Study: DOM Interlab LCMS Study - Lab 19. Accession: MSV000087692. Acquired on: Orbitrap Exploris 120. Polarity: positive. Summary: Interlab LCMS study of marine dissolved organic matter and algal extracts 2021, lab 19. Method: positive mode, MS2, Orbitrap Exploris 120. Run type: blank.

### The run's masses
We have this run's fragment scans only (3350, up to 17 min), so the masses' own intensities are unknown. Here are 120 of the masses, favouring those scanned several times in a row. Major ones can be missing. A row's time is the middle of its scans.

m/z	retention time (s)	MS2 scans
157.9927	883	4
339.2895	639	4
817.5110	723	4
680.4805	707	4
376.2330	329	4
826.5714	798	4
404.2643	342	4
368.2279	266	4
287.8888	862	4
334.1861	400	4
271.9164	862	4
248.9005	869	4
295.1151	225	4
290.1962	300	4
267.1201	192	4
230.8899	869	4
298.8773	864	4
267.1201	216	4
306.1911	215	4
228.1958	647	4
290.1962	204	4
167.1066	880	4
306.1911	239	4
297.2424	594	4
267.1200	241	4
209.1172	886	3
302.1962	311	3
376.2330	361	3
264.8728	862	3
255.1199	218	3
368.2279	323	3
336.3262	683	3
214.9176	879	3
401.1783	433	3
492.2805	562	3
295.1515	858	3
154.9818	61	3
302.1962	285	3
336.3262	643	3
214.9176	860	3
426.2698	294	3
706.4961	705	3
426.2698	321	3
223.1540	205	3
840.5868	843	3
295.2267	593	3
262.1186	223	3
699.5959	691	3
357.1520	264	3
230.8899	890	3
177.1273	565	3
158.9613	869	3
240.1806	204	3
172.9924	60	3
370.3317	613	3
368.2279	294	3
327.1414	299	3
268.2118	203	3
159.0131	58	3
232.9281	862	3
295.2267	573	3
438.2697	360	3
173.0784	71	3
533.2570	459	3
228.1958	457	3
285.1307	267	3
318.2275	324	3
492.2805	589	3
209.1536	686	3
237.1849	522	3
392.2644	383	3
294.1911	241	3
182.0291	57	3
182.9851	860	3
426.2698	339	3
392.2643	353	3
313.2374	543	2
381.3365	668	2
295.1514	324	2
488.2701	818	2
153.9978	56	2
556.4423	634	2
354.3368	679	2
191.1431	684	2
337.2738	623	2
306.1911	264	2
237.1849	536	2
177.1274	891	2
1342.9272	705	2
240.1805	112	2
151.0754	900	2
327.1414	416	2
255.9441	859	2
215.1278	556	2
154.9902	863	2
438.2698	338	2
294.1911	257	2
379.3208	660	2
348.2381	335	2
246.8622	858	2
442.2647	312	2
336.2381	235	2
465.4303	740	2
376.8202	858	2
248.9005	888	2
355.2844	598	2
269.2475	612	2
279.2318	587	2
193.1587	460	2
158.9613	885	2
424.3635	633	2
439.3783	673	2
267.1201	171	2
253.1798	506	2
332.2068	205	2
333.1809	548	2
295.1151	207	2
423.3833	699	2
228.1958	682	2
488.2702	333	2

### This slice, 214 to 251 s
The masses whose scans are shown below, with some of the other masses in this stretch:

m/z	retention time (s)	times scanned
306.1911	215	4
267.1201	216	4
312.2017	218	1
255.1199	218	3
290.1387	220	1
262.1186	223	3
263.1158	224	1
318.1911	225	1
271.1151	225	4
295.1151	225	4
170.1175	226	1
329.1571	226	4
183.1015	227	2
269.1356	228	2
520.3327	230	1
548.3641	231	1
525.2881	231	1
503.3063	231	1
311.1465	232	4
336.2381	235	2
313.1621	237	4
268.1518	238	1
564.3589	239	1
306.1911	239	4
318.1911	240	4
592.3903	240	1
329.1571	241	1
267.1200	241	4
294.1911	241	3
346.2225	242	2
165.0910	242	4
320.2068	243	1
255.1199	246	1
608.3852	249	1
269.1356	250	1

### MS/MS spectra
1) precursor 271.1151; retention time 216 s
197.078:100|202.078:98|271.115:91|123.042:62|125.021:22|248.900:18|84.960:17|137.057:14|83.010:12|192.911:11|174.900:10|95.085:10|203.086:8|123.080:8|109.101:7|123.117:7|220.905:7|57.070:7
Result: Ion C11H20NaO6+, likely [M+Na]+ of C11H20O6; structure open.
Peaks: 57.070 C4H9+; 83.010 C2H4NaO2+; 95.085 C7H11+; 109.101 C8H13+; 123.042 C5H8NaO2+; 125.021 C4H6NaO3+; 137.057 C6H10NaO2+; 197.078 C8H14NaO4+; 271.115 precursor

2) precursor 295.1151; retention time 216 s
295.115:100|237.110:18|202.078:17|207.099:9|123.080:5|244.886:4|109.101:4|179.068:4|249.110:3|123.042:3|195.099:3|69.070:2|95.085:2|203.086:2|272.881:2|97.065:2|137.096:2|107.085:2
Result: Ion formula probably C13H20NaO6+.
Peaks: 69.070 C5H9+; 95.085 C7H11+; 97.065 C6H9O+; 107.085 C8H11+; 109.101 C8H13+; 123.042 C5H8NaO2+; 179.068 C8H12NaO3+; 195.099 C9H16NaO3+; 207.099 C10H16NaO3+; 237.110 C11H18NaO4+; 249.110 C12H18NaO4+; 295.115 precursor

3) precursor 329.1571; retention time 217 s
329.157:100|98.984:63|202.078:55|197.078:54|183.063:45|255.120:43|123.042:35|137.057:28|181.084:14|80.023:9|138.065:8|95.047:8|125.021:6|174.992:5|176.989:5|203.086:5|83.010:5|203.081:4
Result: Ion C14H26NaO7+, likely [M+Na]+ of C14H26O7; structure open. A better scan would help confirm this.
Peaks: 83.010 C2H4NaO2+; 95.047 C4H8NaO+; 123.042 C5H8NaO2+; 125.021 C4H6NaO3+; 137.057 C6H10NaO2+; 181.084 C8H14NaO3+; 183.063 C7H12NaO4+; 197.078 C8H14NaO4+; 255.120 C11H20NaO5+; 329.157 precursor

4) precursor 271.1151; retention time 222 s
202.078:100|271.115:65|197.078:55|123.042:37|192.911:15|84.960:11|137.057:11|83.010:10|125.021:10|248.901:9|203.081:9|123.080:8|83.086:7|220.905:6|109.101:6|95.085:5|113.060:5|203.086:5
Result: Ion C11H20NaO6+, likely [M+Na]+ of C11H20O6; structure open.

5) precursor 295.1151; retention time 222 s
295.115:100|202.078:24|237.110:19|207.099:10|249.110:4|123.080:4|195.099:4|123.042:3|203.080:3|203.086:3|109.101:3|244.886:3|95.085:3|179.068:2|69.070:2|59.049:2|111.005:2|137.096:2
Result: Ion formula probably C13H20NaO6+.
Peaks: 59.049 C3H7O+; 69.070 C5H9+; 95.085 C7H11+; 109.101 C8H13+; 111.005 C3H4NaO3+; 123.042 C5H8NaO2+; 179.068 C8H12NaO3+; 195.099 C9H16NaO3+; 207.099 C10H16NaO3+; 237.110 C11H18NaO4+; 249.110 C12H18NaO4+; 295.115 precursor

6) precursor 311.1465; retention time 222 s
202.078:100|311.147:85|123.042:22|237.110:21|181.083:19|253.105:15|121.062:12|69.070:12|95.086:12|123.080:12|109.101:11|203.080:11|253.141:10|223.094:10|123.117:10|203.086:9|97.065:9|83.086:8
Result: Ion formula probably C14H24NaO6+.
Peaks: 69.070 C5H9+; 83.086 C6H11+; 95.086 C7H11+; 97.065 C6H9O+; 109.101 C8H13+; 121.062 C6H10NaO+; 123.042 C5H8NaO2+; 181.083 C8H14NaO3+; 223.094 C10H16NaO4+; 237.110 C11H18NaO4+; 253.105 C11H18NaO5+; 253.141 C12H22NaO4+; 311.147 precursor

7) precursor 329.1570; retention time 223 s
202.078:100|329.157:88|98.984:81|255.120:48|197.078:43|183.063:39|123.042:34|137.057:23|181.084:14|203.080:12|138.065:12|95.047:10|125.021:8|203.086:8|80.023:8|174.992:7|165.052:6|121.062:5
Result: Ion C14H26NaO7+, likely [M+Na]+ of C14H26O7; structure open.
Peaks: 95.047 C4H8NaO+; 121.062 C6H10NaO+; 123.042 C5H8NaO2+; 125.021 C4H6NaO3+; 137.057 C6H10NaO2+; 165.052 C7H10NaO3+; 181.084 C8H14NaO3+; 183.063 C7H12NaO4+; 197.078 C8H14NaO4+; 255.120 C11H20NaO5+; 329.157 precursor

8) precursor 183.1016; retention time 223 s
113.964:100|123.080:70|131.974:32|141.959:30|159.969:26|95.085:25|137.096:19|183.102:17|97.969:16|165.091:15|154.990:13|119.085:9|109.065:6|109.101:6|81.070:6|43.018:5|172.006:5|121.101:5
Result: Composition C10H15O3+; not identified further. A better scan would help confirm this. Much of the strong signal is not assigned to this ion.

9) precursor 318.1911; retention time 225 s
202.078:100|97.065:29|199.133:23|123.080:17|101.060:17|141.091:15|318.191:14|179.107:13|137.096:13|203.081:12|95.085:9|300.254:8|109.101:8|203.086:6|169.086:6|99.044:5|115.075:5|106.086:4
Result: Ion formula probably C15H28NO6+. The call may need more than this one scan.

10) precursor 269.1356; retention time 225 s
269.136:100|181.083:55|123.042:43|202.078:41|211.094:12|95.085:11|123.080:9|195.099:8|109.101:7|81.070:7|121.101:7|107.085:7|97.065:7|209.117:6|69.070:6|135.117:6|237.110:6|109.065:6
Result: Precursor loses CH4O to 237.110. Small ions: 109.101 C8H13+, 107.085 C8H11+, 97.065 C6H9O+, 95.085 C7H11+, 81.070 C6H9+, 69.070 C5H9+. No confident formula. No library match.

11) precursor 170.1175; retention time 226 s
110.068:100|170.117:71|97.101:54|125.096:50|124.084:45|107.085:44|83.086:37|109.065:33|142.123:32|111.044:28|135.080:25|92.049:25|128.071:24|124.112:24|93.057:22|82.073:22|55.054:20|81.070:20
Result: Composition C9H16NO2+; not identified further.
Peaks: 55.054 C4H7+; 81.070 C6H9+; 83.086 C6H11+; 92.049 C6H6N+; 93.057 C6H7N+•; 97.101 C7H13+; 107.085 C8H11+; 109.065 C7H9O+; 111.044 C6H7O2+; 124.112 C8H14N+; 128.071 C6H10NO2+; 135.080 C9H11O+; 142.123 C8H16NO+; 170.117 precursor

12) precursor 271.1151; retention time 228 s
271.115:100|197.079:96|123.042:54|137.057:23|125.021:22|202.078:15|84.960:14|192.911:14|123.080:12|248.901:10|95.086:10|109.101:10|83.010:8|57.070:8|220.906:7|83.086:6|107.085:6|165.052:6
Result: Ion formula probably C11H20NaO6+.
Peaks: 57.070 C4H9+; 83.010 C2H4NaO2+; 83.086 C6H11+; 95.086 C7H11+; 107.085 C8H11+; 109.101 C8H13+; 123.042 C5H8NaO2+; 125.021 C4H6NaO3+; 137.057 C6H10NaO2+; 165.052 C7H10NaO3+; 197.079 C8H14NaO4+; 271.115 precursor

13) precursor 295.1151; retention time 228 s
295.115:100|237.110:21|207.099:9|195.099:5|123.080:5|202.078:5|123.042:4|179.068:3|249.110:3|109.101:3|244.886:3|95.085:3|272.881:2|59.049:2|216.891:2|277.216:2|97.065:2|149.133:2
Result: Ion formula probably C13H20NaO6+.
Peaks: 59.049 C3H7O+; 95.085 C7H11+; 97.065 C6H9O+; 109.101 C8H13+; 123.042 C5H8NaO2+; 149.133 C11H17+; 179.068 C8H12NaO3+; 195.099 C9H16NaO3+; 207.099 C10H16NaO3+; 237.110 C11H18NaO4+; 249.110 C12H18NaO4+; 295.115 precursor

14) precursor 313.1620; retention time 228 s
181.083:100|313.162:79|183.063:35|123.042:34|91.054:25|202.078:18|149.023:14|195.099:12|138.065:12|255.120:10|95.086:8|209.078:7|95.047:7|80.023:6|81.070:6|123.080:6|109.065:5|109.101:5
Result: Ion C14H26NaO6+, likely [M+Na]+ of C14H26O6; structure open.
Peaks: 81.070 C6H9+; 91.054 C7H7+; 95.047 C4H8NaO+; 95.086 C7H11+; 109.065 C7H9O+; 109.101 C8H13+; 123.042 C5H8NaO2+; 181.083 C8H14NaO3+; 183.063 C7H12NaO4+; 195.099 C9H16NaO3+; 209.078 C9H14NaO4+; 255.120 C11H20NaO5+; 313.162 precursor

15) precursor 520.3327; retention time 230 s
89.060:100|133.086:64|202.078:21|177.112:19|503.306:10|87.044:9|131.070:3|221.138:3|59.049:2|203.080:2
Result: [M+NH4]+, C22H46O12, OCCOCCOCCOCCOCCOCCOCCOCCOCCOCCOCCO, undecaethylene glycol [level 2].
Peaks: 87.044 C4H7O2+; 89.060 C4H9O2+; 131.070 C6H11O3+; 133.086 C6H13O3+; 177.112 C8H17O4+; 221.138 C10H21O5+; 503.306 C22H47O12+

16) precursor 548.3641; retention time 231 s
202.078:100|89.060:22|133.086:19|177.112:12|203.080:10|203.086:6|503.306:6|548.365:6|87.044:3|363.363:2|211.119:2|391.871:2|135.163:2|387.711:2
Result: Ion formula probably C24H54NO12+. The call may need more than this one scan.
Peaks: 89.060 C4H9O2+; 133.086 C6H13O3+; 177.112 C8H17O4+; 203.086 C16H11+; 503.306 C22H47O12+; 548.365 precursor

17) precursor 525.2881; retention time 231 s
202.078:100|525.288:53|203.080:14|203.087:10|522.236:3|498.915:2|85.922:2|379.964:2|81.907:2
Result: Elutes with scan 15, and together they fit one molecule, C22H46O12, as [M+NH4]+ there and [M+Na]+ here. [M+Na]+ of C22H46O12, probably undecaethylene glycol, OCCOCCOCCOCCOCCOCCOCCOCCOCCOCCOCCO. This ion alone may not settle the call.

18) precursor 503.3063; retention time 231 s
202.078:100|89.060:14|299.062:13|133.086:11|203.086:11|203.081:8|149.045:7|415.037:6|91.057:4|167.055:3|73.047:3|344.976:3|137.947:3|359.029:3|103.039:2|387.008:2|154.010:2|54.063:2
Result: Elutes with scan 15, and together they fit one molecule, C22H46O12, as [M+NH4]+ there and [M+H]+ here. [M+H]+ of C22H46O12, probably undecaethylene glycol, OCCOCCOCCOCCOCCOCCOCCOCCOCCOCCOCCO.
Peaks: 89.060 C4H9O2+; 133.086 C6H13O3+; 149.045 C5H9O5+; 203.086 C16H11+
Possible structures for C22H46O12 [M+H]+ (probability): undecaethylene glycol, OCCOCCOCCOCCOCCOCCOCCOCCOCCOCCOCCO (0.81); not listed (0.19)

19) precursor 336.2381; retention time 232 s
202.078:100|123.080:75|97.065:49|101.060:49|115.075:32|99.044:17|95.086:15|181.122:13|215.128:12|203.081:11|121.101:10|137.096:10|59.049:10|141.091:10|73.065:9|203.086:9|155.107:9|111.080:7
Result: Ion formula probably C16H34NO6+. The call may need more than this one scan.
Peaks: 59.049 C3H7O+; 73.065 C4H9O+; 95.086 C7H11+; 97.065 C6H9O+; 99.044 C5H7O2+; 101.060 C5H9O2+; 111.080 C7H11O+; 115.075 C6H11O2+; 141.091 C8H13O2+; 155.107 C9H15O2+; 181.122 C11H17O2+

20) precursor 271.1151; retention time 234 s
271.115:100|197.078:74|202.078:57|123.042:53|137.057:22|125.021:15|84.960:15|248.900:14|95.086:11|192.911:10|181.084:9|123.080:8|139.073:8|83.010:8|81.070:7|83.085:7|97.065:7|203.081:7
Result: Ion C11H20NaO6+, likely [M+Na]+ of C11H20O6; structure open.
Peaks: 81.070 C6H9+; 83.010 C2H4NaO2+; 83.085 C6H11+; 95.086 C7H11+; 97.065 C6H9O+; 123.042 C5H8NaO2+; 125.021 C4H6NaO3+; 137.057 C6H10NaO2+; 139.073 C6H12NaO2+; 181.084 C8H14NaO3+; 197.078 C8H14NaO4+; 271.115 precursor

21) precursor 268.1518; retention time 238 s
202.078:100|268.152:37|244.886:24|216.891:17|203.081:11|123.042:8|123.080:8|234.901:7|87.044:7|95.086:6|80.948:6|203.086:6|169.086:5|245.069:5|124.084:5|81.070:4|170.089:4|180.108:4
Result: Composition C12H23NNaO4+; not identified further. This ion alone may not settle the call. Much of the strong signal is not assigned to this ion.

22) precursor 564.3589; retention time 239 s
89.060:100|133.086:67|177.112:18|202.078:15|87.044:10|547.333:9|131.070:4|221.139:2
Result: Level 2: dodecaethylene glycol | C24H50O13 | [M+NH4]+ | C(COCCOCCOCCOCCO)OCCOCCOCCOCCOCCOCCOCCO. Compound class: Organooxygen compounds.
Peaks: 87.044 C4H7O2+; 89.060 C4H9O2+; 131.070 C6H11O3+; 133.086 C6H13O3+; 177.112 C8H17O4+; 221.139 C10H21O5+; 547.333 C24H51O13+

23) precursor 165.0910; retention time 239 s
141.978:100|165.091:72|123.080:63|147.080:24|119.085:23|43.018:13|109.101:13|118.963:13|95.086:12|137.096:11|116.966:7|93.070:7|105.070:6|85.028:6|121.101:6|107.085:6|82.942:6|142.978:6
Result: Composition C10H13O2+; not identified further.
Peaks: 43.018 C2H3O+; 85.028 C4H5O2+; 93.070 C7H9+; 95.086 C7H11+; 105.070 C8H9+; 107.085 C8H11+; 109.101 C8H13+; 119.085 C9H11+; 147.080 C10H11O+; 165.091 precursor

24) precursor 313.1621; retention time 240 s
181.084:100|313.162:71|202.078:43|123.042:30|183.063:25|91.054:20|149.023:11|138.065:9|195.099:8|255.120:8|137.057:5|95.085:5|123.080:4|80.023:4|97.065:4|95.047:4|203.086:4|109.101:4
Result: Ion C14H26NaO6+, likely [M+Na]+ of C14H26O6; structure open.
Peaks: 91.054 C7H7+; 95.047 C4H8NaO+; 95.085 C7H11+; 97.065 C6H9O+; 123.042 C5H8NaO2+; 137.057 C6H10NaO2+; 181.084 C8H14NaO3+; 183.063 C7H12NaO4+; 195.099 C9H16NaO3+; 255.120 C11H20NaO5+; 313.162 precursor

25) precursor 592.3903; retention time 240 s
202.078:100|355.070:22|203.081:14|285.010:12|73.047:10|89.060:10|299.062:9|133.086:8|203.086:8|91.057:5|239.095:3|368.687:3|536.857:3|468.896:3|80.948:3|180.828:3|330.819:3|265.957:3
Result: Small ions: 133.086 C6H13O3+, 89.060 C4H9O2+. No confident formula. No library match.

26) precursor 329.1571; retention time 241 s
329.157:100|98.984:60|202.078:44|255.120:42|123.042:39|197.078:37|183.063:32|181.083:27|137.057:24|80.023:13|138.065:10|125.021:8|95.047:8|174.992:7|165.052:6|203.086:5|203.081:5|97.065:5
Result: Ion C14H26NaO7+, likely [M+Na]+ of C14H26O7; structure open.
Peaks: 95.047 C4H8NaO+; 97.065 C6H9O+; 123.042 C5H8NaO2+; 125.021 C4H6NaO3+; 137.057 C6H10NaO2+; 165.052 C7H10NaO3+; 181.083 C8H14NaO3+; 183.063 C7H12NaO4+; 197.078 C8H14NaO4+; 255.120 C11H20NaO5+; 329.157 precursor

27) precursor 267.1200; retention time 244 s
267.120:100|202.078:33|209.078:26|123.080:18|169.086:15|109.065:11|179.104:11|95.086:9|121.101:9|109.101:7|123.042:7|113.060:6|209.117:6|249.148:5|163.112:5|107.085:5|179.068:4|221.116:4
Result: Ion C12H20NaO5+, likely [M+Na]+ of C12H20O5; structure open.
Peaks: 95.086 C7H11+; 107.085 C8H11+; 109.065 C7H9O+; 109.101 C8H13+; 113.060 C6H9O2+; 123.042 C5H8NaO2+; 163.112 C11H15O+; 169.086 C9H13O3+; 179.068 C8H12NaO3+; 179.104 C9H16NaO2+; 209.078 C9H14NaO4+; 209.117 C12H17O3+; 221.116 C11H18NaO3+; 267.120 precursor

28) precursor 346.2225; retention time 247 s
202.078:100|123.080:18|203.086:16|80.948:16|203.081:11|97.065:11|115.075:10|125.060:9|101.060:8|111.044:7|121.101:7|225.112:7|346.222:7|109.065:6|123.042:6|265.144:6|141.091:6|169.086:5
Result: Ion formula probably C17H32NO6+. The call may need more than this one scan. Much of the strong signal is not assigned to this ion.

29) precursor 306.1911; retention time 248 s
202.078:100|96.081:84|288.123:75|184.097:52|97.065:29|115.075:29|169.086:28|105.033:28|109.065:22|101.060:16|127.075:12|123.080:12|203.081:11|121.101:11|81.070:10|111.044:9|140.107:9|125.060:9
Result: Ion formula probably C14H28NO6+. The call may need more than this one scan.

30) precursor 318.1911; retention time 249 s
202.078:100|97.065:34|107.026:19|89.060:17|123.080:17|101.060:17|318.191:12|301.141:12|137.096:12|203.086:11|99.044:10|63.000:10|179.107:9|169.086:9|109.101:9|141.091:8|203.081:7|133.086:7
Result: Ion formula probably C15H28NO6+. The call may need more than this one scan. Much of the strong signal is not assigned to this ion.

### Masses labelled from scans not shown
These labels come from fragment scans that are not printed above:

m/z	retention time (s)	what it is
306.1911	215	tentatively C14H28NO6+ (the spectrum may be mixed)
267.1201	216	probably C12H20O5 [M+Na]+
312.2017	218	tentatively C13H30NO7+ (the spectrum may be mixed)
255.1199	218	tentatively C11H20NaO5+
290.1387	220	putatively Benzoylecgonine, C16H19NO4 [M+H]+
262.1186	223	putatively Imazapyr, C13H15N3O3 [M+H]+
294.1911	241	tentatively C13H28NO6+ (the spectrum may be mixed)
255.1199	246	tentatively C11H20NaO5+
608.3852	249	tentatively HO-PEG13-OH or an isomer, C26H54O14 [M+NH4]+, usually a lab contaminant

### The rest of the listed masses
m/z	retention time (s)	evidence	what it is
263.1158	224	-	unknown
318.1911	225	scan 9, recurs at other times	tentatively C15H28NO6+ (perhaps background, or a peak's tail)
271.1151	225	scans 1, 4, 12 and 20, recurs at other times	probably C11H20O6 [M+Na]+ (perhaps background, or a peak's tail)
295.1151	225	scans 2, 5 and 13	tentatively C13H20NaO6+
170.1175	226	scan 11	C9H16NO2+
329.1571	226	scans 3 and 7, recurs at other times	probably C14H26O7 [M+Na]+ (perhaps background, or a peak's tail)
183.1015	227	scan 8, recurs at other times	probably C10H15O3+ (the spectrum may be mixed) (perhaps background, or a peak's tail)
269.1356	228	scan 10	unknown
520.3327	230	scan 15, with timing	probably [M+NH4]+ of the molecule that gives 503.3063 (likely undecaethylene glycol), usually a lab contaminant
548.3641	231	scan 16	tentatively C24H54NO12+
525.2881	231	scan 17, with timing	probably [M+Na]+ of the molecule that gives 503.3063 (likely undecaethylene glycol), usually a lab contaminant
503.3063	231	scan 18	likely undecaethylene glycol, C22H46O12 [M+H]+, usually a lab contaminant
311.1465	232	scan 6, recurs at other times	tentatively C14H24NaO6+ (perhaps background, or a peak's tail)
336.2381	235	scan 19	tentatively C16H34NO6+
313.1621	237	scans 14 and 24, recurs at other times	probably C14H26O6 [M+Na]+ (perhaps background, or a peak's tail)
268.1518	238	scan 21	probably C12H23NNaO4+ (the spectrum may be mixed)
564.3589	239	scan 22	putatively dodecaethylene glycol, C24H50O13 [M+NH4]+, usually a lab contaminant
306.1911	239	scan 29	tentatively C14H28NO6+
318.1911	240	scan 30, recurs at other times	tentatively C15H28NO6+ (the spectrum may be mixed) (perhaps background, or a peak's tail)
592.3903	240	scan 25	unknown
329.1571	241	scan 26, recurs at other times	probably C14H26O7 [M+Na]+ (perhaps background, or a peak's tail)
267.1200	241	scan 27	probably C12H20O5 [M+Na]+
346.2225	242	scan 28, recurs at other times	tentatively C17H32NO6+ (the spectrum may be mixed) (perhaps background, or a peak's tail)
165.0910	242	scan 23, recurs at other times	C10H13O2+ (perhaps background, or a peak's tail)
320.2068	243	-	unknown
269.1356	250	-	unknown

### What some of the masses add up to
- At 231 s, 3 masses probably come from one molecule, likely undecaethylene glycol (C22H46O12), usually a lab contaminant: 503.3063 [M+H]+, 525.2881 [M+Na]+ and 520.3327 [M+NH4]+.